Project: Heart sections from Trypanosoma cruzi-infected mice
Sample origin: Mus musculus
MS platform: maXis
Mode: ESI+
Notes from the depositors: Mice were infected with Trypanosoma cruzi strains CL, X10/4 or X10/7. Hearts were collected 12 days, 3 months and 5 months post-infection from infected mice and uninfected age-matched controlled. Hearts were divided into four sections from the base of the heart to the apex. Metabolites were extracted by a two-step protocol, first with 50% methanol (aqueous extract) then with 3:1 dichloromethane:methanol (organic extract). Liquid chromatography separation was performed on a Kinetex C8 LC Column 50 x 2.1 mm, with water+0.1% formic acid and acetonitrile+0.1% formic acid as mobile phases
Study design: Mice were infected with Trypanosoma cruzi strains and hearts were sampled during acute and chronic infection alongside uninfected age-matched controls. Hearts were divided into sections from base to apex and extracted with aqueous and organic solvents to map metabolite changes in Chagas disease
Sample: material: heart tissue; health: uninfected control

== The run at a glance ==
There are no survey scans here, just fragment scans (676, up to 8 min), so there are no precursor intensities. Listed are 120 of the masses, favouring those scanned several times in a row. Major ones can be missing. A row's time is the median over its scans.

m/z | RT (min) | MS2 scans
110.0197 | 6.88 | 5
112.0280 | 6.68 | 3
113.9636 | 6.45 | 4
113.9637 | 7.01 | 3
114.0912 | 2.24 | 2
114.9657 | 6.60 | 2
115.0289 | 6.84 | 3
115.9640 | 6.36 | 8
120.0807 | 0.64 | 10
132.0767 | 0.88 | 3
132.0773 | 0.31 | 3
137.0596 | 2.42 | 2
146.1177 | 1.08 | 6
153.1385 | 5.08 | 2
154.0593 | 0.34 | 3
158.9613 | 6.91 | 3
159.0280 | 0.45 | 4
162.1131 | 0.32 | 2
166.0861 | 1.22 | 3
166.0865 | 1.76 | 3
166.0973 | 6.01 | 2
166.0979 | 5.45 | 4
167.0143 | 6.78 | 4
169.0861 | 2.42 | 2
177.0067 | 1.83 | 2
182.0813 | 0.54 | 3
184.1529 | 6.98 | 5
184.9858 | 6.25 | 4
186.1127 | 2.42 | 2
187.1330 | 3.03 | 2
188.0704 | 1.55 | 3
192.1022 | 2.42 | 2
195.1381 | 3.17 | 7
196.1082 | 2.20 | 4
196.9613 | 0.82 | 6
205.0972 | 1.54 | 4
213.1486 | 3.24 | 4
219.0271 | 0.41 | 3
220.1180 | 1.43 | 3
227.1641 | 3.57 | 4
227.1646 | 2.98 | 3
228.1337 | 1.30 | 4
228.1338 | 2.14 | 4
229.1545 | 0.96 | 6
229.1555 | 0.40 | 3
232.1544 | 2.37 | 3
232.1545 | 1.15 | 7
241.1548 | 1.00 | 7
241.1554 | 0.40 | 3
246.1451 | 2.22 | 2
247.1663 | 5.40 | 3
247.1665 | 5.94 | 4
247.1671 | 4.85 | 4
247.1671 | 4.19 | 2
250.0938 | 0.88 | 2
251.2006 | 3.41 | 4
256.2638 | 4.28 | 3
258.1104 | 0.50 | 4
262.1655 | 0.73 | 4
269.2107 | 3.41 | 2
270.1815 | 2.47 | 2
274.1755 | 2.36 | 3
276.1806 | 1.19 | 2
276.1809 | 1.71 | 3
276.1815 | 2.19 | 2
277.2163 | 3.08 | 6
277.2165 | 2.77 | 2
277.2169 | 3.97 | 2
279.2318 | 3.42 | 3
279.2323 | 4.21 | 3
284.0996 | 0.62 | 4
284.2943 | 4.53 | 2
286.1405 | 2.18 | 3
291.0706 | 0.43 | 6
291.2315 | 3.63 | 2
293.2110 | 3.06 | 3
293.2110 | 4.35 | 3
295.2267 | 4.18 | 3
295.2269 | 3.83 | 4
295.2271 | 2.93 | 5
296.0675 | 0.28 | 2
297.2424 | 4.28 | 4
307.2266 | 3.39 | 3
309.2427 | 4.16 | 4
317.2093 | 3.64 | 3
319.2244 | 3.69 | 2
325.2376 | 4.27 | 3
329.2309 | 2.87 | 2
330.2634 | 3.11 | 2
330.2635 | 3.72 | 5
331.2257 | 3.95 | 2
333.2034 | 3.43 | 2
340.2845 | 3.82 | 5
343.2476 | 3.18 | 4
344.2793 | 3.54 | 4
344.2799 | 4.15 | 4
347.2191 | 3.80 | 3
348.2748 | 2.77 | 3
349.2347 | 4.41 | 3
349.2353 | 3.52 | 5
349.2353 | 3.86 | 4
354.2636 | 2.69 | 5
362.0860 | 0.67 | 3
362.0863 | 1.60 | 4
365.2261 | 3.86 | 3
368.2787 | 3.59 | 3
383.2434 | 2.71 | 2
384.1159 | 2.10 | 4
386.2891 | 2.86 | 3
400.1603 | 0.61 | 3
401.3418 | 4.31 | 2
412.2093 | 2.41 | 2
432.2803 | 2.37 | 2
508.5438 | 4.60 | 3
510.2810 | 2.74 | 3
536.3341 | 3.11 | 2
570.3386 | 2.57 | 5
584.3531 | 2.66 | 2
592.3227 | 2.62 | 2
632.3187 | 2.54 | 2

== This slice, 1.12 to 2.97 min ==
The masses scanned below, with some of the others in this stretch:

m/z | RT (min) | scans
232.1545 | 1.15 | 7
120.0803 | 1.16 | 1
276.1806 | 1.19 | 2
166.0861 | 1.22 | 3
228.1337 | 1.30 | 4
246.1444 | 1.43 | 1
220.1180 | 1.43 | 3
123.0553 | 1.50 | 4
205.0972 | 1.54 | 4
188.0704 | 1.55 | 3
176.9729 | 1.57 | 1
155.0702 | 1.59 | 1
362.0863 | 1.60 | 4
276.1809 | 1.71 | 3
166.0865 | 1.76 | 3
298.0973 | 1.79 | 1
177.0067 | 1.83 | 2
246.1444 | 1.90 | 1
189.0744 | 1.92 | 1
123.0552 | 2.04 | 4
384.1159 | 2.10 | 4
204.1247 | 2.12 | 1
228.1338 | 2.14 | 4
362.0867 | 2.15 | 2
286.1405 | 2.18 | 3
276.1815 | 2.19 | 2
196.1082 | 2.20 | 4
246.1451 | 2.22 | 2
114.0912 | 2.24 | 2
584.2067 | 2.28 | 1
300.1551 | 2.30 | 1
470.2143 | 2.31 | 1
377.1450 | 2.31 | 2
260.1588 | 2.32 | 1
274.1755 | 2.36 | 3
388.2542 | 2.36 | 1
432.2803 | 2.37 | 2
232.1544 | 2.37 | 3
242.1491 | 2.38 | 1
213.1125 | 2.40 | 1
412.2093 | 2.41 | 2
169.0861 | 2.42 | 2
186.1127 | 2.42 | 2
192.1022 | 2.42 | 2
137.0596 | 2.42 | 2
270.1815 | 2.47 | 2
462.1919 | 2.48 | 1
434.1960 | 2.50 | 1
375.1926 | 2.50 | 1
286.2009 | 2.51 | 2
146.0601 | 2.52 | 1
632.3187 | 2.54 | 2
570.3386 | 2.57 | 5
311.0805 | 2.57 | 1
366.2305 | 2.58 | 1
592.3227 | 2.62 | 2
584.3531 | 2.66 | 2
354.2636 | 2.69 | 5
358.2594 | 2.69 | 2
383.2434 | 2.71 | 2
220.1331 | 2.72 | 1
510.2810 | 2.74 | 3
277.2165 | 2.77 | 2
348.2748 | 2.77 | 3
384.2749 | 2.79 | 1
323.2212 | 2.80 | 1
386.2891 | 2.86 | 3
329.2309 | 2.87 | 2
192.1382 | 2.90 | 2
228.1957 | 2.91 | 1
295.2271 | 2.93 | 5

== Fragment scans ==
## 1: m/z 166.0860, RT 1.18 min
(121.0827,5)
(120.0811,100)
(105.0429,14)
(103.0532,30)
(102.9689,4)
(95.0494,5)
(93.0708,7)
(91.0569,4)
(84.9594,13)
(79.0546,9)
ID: Phenylalanine, NC(Cc1ccccc1)C(=O)O; C9H11NO2, [M+H]+. No standard was run. Likely class: Carboxylic acids and derivatives.
Annotated peaks: 79.0546 = C6H7+ from *c1ccccc1; 93.0708 = C7H9+ from *Cc1ccccc1; 95.0494 = C6H7O+; 103.0532 = C8H7+; 120.0811 = C8H10N+ phenylalanine immonium
Ranked candidates for C9H11NO2 [M+H]+: Phenylalanine, NC(Cc1ccccc1)C(=O)O (0.92); something else (0.08)

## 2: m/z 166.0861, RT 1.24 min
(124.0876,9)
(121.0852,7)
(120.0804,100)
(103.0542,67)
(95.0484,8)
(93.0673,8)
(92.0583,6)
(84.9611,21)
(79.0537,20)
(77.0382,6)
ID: Phenylalanine, NC(Cc1ccccc1)C(=O)O; C9H11NO2, [M+H]+. No standard was run.
Annotated peaks: 77.0382 = C6H5+ phenyl; 79.0537 = C6H7+ from *c1ccccc1; 95.0484 = C6H7O+; 103.0542 = C8H7+; 120.0804 = C8H10N+ phenylalanine immonium
Ranked candidates for C9H11NO2 [M+H]+: Phenylalanine, NC(Cc1ccccc1)C(=O)O (0.91); something else (0.09)

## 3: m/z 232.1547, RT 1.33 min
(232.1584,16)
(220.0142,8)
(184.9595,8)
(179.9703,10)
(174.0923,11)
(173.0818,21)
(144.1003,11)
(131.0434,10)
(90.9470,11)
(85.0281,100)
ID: CAR 4:0, C11H21NO4, [M+H]+; acylcarnitine by its class-specific fragments.
Annotated peaks: 85.0281 = C4H5O2+; 144.1003 = C7H14NO2+; 173.0818 = C8H13O4+

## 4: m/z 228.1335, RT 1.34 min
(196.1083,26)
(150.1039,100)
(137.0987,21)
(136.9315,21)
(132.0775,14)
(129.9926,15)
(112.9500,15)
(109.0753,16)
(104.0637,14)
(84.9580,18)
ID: Neutral losses: CH4O to 196.1083. No confident formula. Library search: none.

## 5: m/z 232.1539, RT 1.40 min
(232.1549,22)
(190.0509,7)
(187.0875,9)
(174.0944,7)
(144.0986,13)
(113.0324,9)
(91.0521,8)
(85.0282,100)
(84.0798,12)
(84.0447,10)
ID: Composition C11H22NO4+; not identified further.
Annotated peaks: 84.0447 = C4H6NO+; 84.0798 = C5H10N+; 85.0282 = C4H5O2+; 232.1549 = precursor

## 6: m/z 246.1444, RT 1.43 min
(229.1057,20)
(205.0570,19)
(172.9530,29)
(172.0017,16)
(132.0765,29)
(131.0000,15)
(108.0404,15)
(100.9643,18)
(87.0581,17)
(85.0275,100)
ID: No confident formula. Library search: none.

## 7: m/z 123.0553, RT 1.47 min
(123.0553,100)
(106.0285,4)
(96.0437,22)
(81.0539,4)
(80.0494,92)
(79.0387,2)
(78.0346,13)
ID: Composition C6H7N2O+; not identified further.
Annotated peaks: 78.0346 = C5H4N+; 80.0494 = C5H6N+; 96.0437 = C5H6NO+; 106.0285 = C6H4NO+; 123.0553 = precursor

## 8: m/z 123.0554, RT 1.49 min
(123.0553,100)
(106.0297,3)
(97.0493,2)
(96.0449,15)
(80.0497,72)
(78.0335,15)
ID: Nicotinamide, NC(=O)c1cccnc1; C6H6N2O, [M+H]+. No standard was run. Likely class: Pyridines and derivatives.
Annotated peaks: 78.0335 = C5H4N+; 80.0497 = C5H6N+; 96.0449 = C5H6NO+; 106.0297 = C6H4NO+; 123.0553 = precursor
Ranked candidates for C6H6N2O [M+H]+: Nicotinamide, NC(=O)c1cccnc1 (0.91); something else (0.09)

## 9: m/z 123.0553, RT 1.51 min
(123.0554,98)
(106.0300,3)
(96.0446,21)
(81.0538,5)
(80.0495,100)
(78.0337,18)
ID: Nicotinamide, NC(=O)c1cccnc1; C6H6N2O, [M+H]+. No standard was run. Likely class: Pyridines and derivatives.
Annotated peaks: 78.0337 = C5H4N+; 80.0495 = C5H6N+; 96.0446 = C5H6NO+; 123.0554 = precursor
Ranked candidates for C6H6N2O [M+H]+: Nicotinamide, NC(=O)c1cccnc1 (0.91); something else (0.09)

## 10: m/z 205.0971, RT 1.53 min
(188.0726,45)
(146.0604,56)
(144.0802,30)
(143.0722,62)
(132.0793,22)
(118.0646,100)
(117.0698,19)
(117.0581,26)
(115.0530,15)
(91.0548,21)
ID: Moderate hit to Tryptophan, O=C(O)C(N)Cc1c[nH]c2ccccc12; C11H12N2O2 as [M+H]+. The formula is firmer than the structure.
Annotated peaks: 91.0548 = C7H7+; 115.0530 = C9H7+; 117.0698 = C9H9+; 118.0646 = C8H8N+; 132.0793 = C9H10N+; 144.0802 = C10H10N+; 146.0604 = C9H8NO+

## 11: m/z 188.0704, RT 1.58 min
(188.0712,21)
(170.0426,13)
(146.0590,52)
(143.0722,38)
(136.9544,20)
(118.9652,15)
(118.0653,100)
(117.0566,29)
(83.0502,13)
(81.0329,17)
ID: Comes out with scan 10, and the two masses fit one molecule, C11H12N2O2, as [M+H]+ there and [M+H-NH3]+ here. The ion is then C11H10NO2+.
Annotated peaks: 81.0329 = C5H5O+; 83.0502 = C5H7O+; 118.0653 = C8H8N+; 146.0590 = C9H8NO+; 188.0712 = precursor

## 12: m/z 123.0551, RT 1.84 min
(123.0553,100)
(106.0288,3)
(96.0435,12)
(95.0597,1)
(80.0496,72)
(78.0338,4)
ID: Nicotinamide, NC(=O)c1cccnc1; C6H6N2O, [M+H]+. No standard was run.
Annotated peaks: 78.0338 = C5H4N+; 80.0496 = C5H6N+; 96.0435 = C5H6NO+; 106.0288 = C6H4NO+; 123.0553 = precursor
Ranked candidates for C6H6N2O [M+H]+: Nicotinamide, NC(=O)c1cccnc1 (0.90); something else (0.10)

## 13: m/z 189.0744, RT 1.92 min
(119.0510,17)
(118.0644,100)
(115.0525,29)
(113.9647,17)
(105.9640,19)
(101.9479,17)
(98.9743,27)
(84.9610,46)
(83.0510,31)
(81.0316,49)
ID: Best ion formula, uncertain: C11H10NO2+. The selected precursor is its M+1 isotope peak.

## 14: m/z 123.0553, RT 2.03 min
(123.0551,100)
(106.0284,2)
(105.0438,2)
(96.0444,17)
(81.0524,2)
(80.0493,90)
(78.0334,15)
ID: Nicotinamide, NC(=O)c1cccnc1; C6H6N2O, [M+H]+. No standard was run.
Annotated peaks: 78.0334 = C5H4N+; 80.0493 = C5H6N+; 96.0444 = C5H6NO+; 123.0551 = precursor
Ranked candidates for C6H6N2O [M+H]+: Nicotinamide, NC(=O)c1cccnc1 (0.91); something else (0.09)

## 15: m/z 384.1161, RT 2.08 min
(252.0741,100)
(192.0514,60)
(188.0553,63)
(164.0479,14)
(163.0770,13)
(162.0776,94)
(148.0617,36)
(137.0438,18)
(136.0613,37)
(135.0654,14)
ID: S-N6-succinyladenosine, O=C(O)CC(Nc1ncnc2c1ncn2C1OC(CO)C(O)C1O)C(=O)O; C14H17N5O8, [M+H]+. No standard was run.
Annotated peaks: 137.0438 = C4H9O5+; 163.0770 = C10H11O2+
Ranked candidates for C14H17N5O8 [M+H]+: S-N6-succinyladenosine, O=C(O)CC(Nc1ncnc2c1ncn2C1OC(CO)C(O)C1O)C(=O)O (0.93); something else (0.07)

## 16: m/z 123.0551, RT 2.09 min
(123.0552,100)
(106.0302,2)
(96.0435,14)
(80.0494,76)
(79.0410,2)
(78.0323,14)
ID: Nicotinamide, NC(=O)c1cccnc1; C6H6N2O, [M+H]+. No standard was run. Likely class: Pyridines and derivatives.
Annotated peaks: 78.0323 = C5H4N+; 80.0494 = C5H6N+; 96.0435 = C5H6NO+; 123.0552 = precursor
Ranked candidates for C6H6N2O [M+H]+: Nicotinamide, NC(=O)c1cccnc1 (0.91); something else (0.09)

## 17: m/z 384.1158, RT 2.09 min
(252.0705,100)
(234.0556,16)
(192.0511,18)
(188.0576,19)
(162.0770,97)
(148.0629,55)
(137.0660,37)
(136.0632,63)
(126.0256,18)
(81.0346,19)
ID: S-N6-succinyladenosine, O=C(O)CC(Nc1ncnc2c1ncn2C1OC(CO)C(O)C1O)C(=O)O; C14H17N5O8, [M+H]+. No standard was run.
Annotated peaks: 81.0346 = C5H5O+; 188.0576 = C8H6N5O+
Ranked candidates for C14H17N5O8 [M+H]+: S-N6-succinyladenosine, O=C(O)CC(Nc1ncnc2c1ncn2C1OC(CO)C(O)C1O)C(=O)O (0.92); something else (0.08)

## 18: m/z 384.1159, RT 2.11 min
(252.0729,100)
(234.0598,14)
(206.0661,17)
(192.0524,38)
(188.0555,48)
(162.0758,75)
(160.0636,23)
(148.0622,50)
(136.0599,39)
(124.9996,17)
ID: [M+H]+ of C14H17N5O8. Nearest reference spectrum S-N6-succinyladenosine, O=C(O)CC(Nc1ncnc2c1ncn2C1OC(CO)C(O)C1O)C(=O)O; the fit is partial, so an isomer is as likely.
Annotated peaks: 136.0599 = C4H10NO4+; 148.0622 = C6H6N5+; 192.0524 = C7H6N5O2+; 252.0729 = C9H10N5O4+

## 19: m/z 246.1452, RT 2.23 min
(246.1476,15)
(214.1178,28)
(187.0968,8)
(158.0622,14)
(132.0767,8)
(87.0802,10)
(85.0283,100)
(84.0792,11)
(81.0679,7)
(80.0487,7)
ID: Formula C10H19N3O4 ([M+H]+), rings plus double bonds: 3. No structure assigned.
Annotated peaks: 80.0487 = C5H6N+; 84.0792 = C5H10N+; 85.0283 = C4H5O2+; 87.0802 = C5H11O+; 132.0767 = C4H10N3O2+; 187.0968 = C9H15O4+; 214.1178 = C9H16N3O3+; 246.1476 = precursor

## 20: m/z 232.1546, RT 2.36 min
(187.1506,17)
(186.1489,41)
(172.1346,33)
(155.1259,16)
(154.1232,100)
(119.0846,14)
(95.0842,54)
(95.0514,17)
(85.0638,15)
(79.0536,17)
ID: Composition C11H22NO4+; not identified further.
Annotated peaks: 79.0536 = C6H7+; 85.0638 = C5H9O+; 95.0842 = C7H11+; 119.0846 = C9H11+; 154.1232 = C9H16NO+; 172.1346 = C9H18NO2+; 186.1489 = C10H20NO2+

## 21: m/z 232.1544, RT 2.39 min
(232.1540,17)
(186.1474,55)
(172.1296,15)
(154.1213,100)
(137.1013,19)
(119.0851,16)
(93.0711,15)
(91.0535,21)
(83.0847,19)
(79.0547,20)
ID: Composition C11H22NO4+; not identified further. Likely class: Carboxylic acids and derivatives.
Annotated peaks: 79.0547 = C6H7+; 83.0847 = C6H11+; 91.0535 = C7H7+; 93.0711 = C7H9+; 119.0851 = C9H11+; 154.1213 = C9H16NO+; 186.1474 = C10H20NO2+; 232.1540 = precursor

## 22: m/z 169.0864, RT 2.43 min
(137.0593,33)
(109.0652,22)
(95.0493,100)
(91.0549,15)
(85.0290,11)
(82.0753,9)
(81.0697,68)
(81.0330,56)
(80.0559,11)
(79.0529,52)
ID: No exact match. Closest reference: Terrein, CCCC1CC(=O)C(=O)C1=O ([M+H]+ 155.0703), shifted by +14.0157 (+CH2). Ion C9H13O3+, neutral C9H12O3. The scaffold is a hypothesis.
Annotated peaks: 79.0529 = C6H7+; 81.0330 = C5H5O+; 81.0697 = C6H9+; 85.0290 = C4H5O2+; 91.0549 = C7H7+; 95.0493 = C6H7O+; 109.0652 = C7H9O+; 137.0593 = C8H9O2+

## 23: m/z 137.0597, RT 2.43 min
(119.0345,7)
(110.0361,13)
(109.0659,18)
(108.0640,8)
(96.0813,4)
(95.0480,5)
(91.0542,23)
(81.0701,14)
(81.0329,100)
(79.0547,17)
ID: Composition C8H9O2+; not identified further.
Annotated peaks: 79.0547 = C6H7+; 81.0329 = C5H5O+; 81.0701 = C6H9+; 91.0542 = C7H7+; 95.0480 = C6H7O+; 109.0659 = C7H9O+

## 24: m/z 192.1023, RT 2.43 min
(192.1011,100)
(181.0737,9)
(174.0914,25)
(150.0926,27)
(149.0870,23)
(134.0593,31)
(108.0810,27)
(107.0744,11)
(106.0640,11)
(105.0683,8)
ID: Composition C11H14NO2+; not identified further.
Annotated peaks: 105.0683 = C8H9+; 106.0640 = C7H8N+; 108.0810 = C7H10N+; 134.0593 = C8H8NO+; 150.0926 = C9H12NO+; 174.0914 = C11H12NO+; 192.1011 = precursor

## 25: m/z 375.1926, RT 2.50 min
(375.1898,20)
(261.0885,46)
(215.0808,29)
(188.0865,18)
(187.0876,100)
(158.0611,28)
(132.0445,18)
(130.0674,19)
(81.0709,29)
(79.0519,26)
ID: Fragments with one fitting formula: 81.0709 C6H9+. No confident formula. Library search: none.

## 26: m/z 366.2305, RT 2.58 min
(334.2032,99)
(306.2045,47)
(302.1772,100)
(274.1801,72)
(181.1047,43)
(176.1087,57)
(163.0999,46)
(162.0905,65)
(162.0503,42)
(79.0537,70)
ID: Neutral losses: CH4O to 334.2032. Candidate ion formulas, none certain: C17H36NO5S+ 0.23. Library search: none.

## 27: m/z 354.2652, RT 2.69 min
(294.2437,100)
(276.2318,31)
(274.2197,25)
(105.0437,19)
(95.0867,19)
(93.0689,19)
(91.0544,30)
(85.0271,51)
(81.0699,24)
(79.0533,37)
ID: Composition C20H36NO4+; not identified further.
Annotated peaks: 79.0533 = C6H7+; 81.0699 = C6H9+; 85.0271 = C4H5O2+; 91.0544 = C7H7+; 93.0689 = C7H9+; 95.0867 = C7H11+; 276.2318 = C18H30NO+; 294.2437 = C18H32NO2+

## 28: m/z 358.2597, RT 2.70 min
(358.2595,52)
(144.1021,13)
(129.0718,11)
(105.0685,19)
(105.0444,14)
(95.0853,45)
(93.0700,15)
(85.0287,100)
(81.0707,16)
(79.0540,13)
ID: Lipid: CAR 12:1;O (C19H35NO5, [M+H]+). Only the carbons, unsaturation and extra oxygens of the chain are known.
Annotated peaks: 79.0540 = C6H7+; 81.0707 = C6H9+; 85.0287 = C4H5O2+; 93.0700 = C7H9+; 95.0853 = C7H11+; 105.0685 = C8H9+; 144.1021 = C7H14NO2+; 358.2595 = precursor

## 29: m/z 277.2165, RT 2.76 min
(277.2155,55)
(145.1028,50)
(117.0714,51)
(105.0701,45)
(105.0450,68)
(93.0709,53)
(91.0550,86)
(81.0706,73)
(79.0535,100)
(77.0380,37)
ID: Composition C18H29O2+; not identified further.
Annotated peaks: 77.0380 = C6H5+; 79.0535 = C6H7+; 81.0706 = C6H9+; 91.0550 = C7H7+; 93.0709 = C7H9+; 105.0701 = C8H9+; 117.0714 = C9H9+; 277.2155 = precursor
Ranked candidates for C18H28O2 [M+H]+: Bolandiol, CC12CCC3C4CCC(O)C=C4CCC3C1CCC2O (0.14); something else (0.86)

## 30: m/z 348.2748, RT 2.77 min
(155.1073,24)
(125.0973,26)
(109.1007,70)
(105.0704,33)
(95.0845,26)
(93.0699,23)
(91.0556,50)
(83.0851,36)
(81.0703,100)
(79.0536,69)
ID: Ion C18H38NO5+, likely [M+NH4]+ of C18H34O5; structure open.
Annotated peaks: 79.0536 = C6H7+; 81.0703 = C6H9+; 83.0851 = C6H11+; 91.0556 = C7H7+; 93.0699 = C7H9+; 95.0845 = C7H11+; 105.0704 = C8H9+; 109.1007 = C8H13+; 125.0973 = C8H13O+; 155.1073 = C9H15O2+

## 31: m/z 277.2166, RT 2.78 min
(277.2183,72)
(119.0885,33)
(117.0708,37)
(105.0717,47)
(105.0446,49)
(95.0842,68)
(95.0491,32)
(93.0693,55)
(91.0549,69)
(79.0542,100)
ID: Composition C18H29O2+; not identified further.
Annotated peaks: 79.0542 = C6H7+; 91.0549 = C7H7+; 93.0693 = C7H9+; 95.0491 = C6H7O+; 95.0842 = C7H11+; 117.0708 = C9H9+; 277.2183 = precursor

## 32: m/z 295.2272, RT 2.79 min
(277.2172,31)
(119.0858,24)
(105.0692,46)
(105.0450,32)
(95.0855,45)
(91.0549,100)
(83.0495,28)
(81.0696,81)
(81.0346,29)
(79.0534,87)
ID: Best ion formula, uncertain: C18H31O3+.
Annotated peaks: 79.0534 = C6H7+; 81.0346 = C5H5O+; 81.0696 = C6H9+; 83.0495 = C5H7O+; 91.0549 = C7H7+; 95.0855 = C7H11+; 105.0692 = C8H9+; 119.0858 = C9H11+; 277.2172 = C18H29O2+

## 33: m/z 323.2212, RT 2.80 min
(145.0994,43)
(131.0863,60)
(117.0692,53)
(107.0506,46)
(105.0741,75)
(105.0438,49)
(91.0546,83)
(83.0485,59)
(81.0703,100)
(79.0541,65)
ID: Composition C19H31O4+; not identified further.
Annotated peaks: 79.0541 = C6H7+; 81.0703 = C6H9+; 83.0485 = C5H7O+; 91.0546 = C7H7+; 107.0506 = C7H7O+; 117.0692 = C9H9+; 131.0863 = C10H11+

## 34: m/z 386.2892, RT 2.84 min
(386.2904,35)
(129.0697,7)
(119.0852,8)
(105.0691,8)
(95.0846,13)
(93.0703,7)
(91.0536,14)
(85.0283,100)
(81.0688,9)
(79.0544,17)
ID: [M+H]+ of CAR 14:1;O, C21H39NO5 (rule-based lipid annotation). Only the carbons, unsaturation and extra oxygens of the chain are known.
Annotated peaks: 79.0544 = C6H7+; 81.0688 = C6H9+; 85.0283 = C4H5O2+; 91.0536 = C7H7+; 93.0703 = C7H9+; 95.0846 = C7H11+; 105.0691 = C8H9+; 119.0852 = C9H11+; 129.0697 = C10H9+; 386.2904 = precursor

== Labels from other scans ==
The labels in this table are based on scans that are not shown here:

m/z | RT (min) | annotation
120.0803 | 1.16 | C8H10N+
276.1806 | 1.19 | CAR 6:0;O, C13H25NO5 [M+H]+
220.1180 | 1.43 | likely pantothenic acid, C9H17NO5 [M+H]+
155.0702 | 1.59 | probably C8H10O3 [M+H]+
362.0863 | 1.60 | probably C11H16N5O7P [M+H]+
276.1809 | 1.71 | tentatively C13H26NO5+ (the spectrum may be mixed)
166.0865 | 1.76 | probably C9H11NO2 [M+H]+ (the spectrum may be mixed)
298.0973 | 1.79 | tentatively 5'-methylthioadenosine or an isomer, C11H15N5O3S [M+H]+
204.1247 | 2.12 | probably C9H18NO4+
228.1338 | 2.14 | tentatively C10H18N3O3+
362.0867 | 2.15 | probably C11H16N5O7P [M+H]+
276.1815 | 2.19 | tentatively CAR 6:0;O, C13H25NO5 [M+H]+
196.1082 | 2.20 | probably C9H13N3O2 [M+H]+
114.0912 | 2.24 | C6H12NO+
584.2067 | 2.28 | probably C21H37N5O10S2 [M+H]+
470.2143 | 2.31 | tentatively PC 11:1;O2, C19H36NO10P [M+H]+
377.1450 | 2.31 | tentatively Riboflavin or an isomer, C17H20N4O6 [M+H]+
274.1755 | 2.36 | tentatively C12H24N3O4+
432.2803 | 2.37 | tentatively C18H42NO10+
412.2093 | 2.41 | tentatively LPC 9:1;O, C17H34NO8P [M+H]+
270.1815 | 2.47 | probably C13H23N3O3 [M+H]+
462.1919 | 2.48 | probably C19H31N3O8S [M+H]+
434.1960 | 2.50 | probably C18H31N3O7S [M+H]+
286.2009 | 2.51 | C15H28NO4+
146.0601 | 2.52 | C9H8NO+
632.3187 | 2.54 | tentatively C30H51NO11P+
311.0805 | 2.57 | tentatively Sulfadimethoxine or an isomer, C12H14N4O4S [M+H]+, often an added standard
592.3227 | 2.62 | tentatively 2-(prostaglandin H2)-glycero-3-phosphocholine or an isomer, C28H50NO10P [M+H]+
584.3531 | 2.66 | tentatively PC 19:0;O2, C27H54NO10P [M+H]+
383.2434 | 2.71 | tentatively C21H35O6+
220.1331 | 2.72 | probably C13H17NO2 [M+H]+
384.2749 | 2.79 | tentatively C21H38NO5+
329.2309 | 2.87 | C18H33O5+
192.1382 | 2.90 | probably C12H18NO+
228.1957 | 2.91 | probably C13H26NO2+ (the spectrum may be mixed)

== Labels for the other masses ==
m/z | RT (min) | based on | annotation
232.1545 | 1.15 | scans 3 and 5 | CAR 4:0, C11H21NO4 [M+H]+
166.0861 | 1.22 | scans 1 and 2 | Phenylalanine, C9H11NO2 [M+H]+
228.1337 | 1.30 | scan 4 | unknown
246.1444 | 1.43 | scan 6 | unknown
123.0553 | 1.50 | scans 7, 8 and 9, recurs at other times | Nicotinamide, C6H6N2O [M+H]+ (perhaps background, or a peak's tail)
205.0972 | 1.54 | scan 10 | tentatively Tryptophan or an isomer, C11H12N2O2 [M+H]+
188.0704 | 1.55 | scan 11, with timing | probably [M+H-NH3]+ of the molecule that gives 205.0972 (tentatively Tryptophan or an isomer)
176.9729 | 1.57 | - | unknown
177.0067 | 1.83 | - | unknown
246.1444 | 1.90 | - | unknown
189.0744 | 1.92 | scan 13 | perhaps an isotope peak of C11H10NO2+
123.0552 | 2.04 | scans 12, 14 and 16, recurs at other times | Nicotinamide, C6H6N2O [M+H]+ (perhaps background, or a peak's tail)
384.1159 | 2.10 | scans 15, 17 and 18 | S-N6-succinyladenosine, C14H17N5O8 [M+H]+
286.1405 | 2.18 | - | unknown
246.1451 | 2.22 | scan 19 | probably C10H19N3O4 [M+H]+
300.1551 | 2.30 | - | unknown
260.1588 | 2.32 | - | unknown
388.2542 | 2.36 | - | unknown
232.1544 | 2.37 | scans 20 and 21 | C11H22NO4+
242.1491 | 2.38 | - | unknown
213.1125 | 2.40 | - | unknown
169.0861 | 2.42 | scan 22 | probably C9H12O3 [M+H]+
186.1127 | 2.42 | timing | probably [M+NH4]+ of the molecule that gives 169.0861 (C9H12O3)
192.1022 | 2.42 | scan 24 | C11H14NO2+
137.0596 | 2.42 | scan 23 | C8H9O2+
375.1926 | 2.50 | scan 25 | unknown
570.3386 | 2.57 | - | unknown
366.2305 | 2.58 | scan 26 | unknown
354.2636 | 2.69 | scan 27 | C20H36NO4+
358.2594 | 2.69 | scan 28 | CAR 12:1;O, C19H35NO5 [M+H]+
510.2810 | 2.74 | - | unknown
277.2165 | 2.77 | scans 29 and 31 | C18H29O2+
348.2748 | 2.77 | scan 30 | probably C18H34O5 [M+NH4]+
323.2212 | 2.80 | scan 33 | C19H31O4+
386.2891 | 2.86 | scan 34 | CAR 14:1;O, C21H39NO5 [M+H]+
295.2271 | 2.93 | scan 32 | tentatively C18H31O3+

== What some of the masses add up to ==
- At 1.54 min, 2 masses probably come from one molecule, tentatively Tryptophan or an isomer (C11H12N2O2): 205.0972 [M+H]+ and 188.0704 [M+H-NH3]+.
- At 2.42 min, 2 masses probably come from one molecule, C9H12O3: 169.0861 [M+H]+ and 186.1127 [M+NH4]+.